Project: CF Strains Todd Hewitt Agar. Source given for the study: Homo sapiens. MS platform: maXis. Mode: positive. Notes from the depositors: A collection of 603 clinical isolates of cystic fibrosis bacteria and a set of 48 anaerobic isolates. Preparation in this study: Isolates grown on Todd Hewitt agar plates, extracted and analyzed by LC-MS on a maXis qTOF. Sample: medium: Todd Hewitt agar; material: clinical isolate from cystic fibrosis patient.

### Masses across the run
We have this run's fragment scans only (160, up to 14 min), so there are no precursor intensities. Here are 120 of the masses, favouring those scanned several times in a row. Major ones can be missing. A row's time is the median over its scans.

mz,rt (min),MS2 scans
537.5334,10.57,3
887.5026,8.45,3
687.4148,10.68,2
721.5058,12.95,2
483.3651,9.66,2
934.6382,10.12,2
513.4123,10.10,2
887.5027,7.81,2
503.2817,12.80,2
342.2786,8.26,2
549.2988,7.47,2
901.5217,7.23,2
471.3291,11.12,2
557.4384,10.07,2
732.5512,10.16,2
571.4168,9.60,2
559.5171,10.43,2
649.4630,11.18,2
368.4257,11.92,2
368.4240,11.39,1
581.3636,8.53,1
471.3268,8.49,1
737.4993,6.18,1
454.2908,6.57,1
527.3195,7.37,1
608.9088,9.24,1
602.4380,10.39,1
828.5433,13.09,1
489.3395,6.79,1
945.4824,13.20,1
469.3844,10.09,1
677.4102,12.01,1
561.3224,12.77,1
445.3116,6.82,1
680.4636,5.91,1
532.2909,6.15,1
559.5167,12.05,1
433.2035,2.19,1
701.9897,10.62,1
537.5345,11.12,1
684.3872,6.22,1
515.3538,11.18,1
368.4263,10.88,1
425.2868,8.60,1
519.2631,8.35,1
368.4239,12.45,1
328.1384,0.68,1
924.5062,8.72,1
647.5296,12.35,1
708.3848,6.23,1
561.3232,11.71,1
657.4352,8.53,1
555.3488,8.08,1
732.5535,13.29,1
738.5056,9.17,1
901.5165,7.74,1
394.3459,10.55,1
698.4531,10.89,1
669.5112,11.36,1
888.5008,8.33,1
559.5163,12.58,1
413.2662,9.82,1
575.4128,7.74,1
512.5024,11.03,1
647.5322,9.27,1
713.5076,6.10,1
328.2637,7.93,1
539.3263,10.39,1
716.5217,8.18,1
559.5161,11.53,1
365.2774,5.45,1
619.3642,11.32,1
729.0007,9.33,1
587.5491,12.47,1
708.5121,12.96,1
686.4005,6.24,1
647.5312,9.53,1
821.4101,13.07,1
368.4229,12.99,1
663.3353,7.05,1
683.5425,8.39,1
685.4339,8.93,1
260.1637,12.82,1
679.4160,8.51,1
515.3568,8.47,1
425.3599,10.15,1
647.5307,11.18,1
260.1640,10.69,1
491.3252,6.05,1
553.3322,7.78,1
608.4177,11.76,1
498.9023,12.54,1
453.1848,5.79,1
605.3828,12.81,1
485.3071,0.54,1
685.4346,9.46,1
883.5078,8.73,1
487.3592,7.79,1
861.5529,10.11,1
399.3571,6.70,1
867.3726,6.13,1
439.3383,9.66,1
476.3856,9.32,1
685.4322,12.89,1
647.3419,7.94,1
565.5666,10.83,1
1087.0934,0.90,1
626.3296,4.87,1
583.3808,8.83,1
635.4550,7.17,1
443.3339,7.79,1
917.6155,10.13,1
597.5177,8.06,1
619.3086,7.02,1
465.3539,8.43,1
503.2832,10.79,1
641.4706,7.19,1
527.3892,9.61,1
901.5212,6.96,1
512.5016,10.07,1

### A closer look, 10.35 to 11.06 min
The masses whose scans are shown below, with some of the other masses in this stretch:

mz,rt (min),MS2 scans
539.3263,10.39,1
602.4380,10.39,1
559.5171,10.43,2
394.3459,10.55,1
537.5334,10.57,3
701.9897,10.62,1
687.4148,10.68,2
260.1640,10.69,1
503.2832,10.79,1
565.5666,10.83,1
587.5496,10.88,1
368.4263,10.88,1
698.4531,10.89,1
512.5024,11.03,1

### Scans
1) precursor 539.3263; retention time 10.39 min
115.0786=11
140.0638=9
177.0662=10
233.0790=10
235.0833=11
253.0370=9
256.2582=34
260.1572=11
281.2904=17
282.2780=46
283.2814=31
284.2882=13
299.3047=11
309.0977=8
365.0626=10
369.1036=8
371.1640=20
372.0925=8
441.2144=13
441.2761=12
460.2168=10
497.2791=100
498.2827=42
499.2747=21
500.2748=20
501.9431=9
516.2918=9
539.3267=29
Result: Ion formula C31H49NaO4P+; adduct and structure open. This ion alone may not settle the call.

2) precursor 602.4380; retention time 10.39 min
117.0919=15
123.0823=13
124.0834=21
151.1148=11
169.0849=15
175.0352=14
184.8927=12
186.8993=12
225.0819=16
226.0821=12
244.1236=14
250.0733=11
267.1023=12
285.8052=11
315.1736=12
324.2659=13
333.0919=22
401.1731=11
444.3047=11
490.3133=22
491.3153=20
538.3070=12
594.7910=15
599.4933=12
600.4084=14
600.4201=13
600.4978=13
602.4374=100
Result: Ion formula probably C34H61NNaO6+. A better scan would help confirm this.

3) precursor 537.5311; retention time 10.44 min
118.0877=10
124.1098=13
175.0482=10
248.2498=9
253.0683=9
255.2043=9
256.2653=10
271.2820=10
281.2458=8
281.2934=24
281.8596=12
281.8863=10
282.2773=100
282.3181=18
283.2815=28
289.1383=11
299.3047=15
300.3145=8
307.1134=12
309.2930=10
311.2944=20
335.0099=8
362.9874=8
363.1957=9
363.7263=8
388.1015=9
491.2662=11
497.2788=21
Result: Ion formula probably C34H69N2O2+. A better scan would help confirm this.
Chance of each structure for C34H68N2O2 [M+H]+:
  N-[2-(hexadecanoylamino)ethyl]hexadecanamide, CCCCCCCCCCCCCCCC(=O)NCCNC(=O)CCCCCCCCCCCCCCC (0.21)
  2-hexyl-N-[2-(2-hexyldecanoylamino)ethyl]decanamide, CCCCCCCCC(CCCCCC)C(=O)NCCNC(=O)C(CCCCCC)CCCCCCCC (0.03)
  other (0.76)
Assigned peaks:
  311.2944 C20H39O2+
  299.3047 C18H39N2O+
  282.2773 C18H36NO+
  281.2934 C18H37N2+
  281.2458 C18H33O2+
  255.2043 C14H27N2O2+

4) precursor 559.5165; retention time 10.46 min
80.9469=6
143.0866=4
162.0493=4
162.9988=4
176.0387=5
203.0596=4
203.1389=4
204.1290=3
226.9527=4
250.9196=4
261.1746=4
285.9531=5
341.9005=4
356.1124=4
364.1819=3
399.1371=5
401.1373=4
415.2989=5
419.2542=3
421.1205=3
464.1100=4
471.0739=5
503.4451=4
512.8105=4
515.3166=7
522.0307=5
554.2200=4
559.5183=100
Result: Ion formula probably C34H68N2NaO2+. This ion alone may not settle the call.

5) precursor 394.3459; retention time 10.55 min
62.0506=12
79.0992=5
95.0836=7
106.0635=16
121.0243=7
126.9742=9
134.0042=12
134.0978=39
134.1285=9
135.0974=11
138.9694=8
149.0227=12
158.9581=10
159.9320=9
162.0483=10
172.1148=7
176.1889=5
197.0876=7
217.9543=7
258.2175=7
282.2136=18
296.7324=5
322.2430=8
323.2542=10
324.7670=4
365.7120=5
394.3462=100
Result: Ion formula C28H44N+; adduct and structure open. A better scan would help confirm this.

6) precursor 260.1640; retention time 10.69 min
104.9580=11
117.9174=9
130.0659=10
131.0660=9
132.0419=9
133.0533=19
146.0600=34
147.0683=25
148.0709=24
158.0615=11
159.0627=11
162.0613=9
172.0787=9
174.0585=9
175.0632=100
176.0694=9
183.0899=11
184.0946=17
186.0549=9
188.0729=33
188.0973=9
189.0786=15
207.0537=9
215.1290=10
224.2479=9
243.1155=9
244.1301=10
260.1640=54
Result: [M+H]+ of C16H21NO2; a weak lead is 2-heptyl-3-hydroxy-4(1H)-Quinolone, CCCCCCCc1nc2ccccc2c(O)c1O or something close to it. Class: Quinolines and derivatives.
Chance of each structure for C16H21NO2 [M+H]+:
  2-heptyl-3-hydroxy-4(1H)-Quinolone, CCCCCCCc1nc2ccccc2c(O)c1O (0.41)
  other (0.59)
Assigned peaks:
  260.1640 C16H22NO2+ (precursor)
  146.0600 C9H8NO+
  130.0659 C9H8N+

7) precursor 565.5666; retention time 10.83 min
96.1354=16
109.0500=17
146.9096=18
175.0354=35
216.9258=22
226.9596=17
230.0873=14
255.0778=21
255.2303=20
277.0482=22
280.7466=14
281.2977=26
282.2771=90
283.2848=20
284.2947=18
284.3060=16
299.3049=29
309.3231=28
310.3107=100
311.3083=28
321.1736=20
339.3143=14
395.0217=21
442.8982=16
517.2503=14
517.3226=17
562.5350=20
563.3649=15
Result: Ion formula C36H73N2O2+; adduct and structure open. A better scan would help confirm this. Much of the strong signal is not assigned to this ion.

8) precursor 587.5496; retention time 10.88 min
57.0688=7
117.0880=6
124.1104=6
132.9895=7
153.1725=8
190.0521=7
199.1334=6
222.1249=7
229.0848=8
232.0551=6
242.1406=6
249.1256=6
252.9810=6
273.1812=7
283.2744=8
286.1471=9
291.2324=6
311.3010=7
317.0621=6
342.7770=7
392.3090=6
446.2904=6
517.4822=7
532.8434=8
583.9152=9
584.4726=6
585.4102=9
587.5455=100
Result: Ion formula probably C36H72N2NaO2+. This ion alone may not settle the call.

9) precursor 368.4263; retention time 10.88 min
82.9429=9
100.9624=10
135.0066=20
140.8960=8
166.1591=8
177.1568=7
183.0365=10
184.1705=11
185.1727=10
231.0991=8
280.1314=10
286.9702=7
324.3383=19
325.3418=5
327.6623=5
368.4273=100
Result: Ion formula probably C25H54N+. A better scan would help confirm this.

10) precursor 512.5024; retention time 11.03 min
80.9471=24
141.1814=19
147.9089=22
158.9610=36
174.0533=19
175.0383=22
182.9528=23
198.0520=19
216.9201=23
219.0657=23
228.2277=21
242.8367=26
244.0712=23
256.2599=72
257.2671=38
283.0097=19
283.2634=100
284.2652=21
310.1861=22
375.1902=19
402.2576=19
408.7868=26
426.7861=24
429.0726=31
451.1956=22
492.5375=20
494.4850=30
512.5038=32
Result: Ion formula probably C32H66NO3+. Much of the strong signal is not assigned to this ion.

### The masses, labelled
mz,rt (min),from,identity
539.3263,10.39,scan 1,probably C31H49NaO4P+
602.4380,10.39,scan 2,tentatively C34H61NNaO6+
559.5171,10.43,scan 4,tentatively C34H68N2NaO2+
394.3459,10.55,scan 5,probably C28H44N+
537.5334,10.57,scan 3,tentatively C34H69N2O2+
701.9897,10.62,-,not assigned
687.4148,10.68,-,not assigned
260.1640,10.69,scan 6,"tentatively 2-heptyl-3-hydroxy-4(1H)-Quinolone or an isomer, C16H21NO2 [M+H]+"
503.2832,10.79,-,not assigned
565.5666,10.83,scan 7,probably C36H73N2O2+ (the spectrum may be mixed)
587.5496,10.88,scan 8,tentatively C36H72N2NaO2+
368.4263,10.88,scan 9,tentatively C25H54N+
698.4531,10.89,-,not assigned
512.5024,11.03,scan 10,tentatively C32H66NO3+ (the spectrum may be mixed)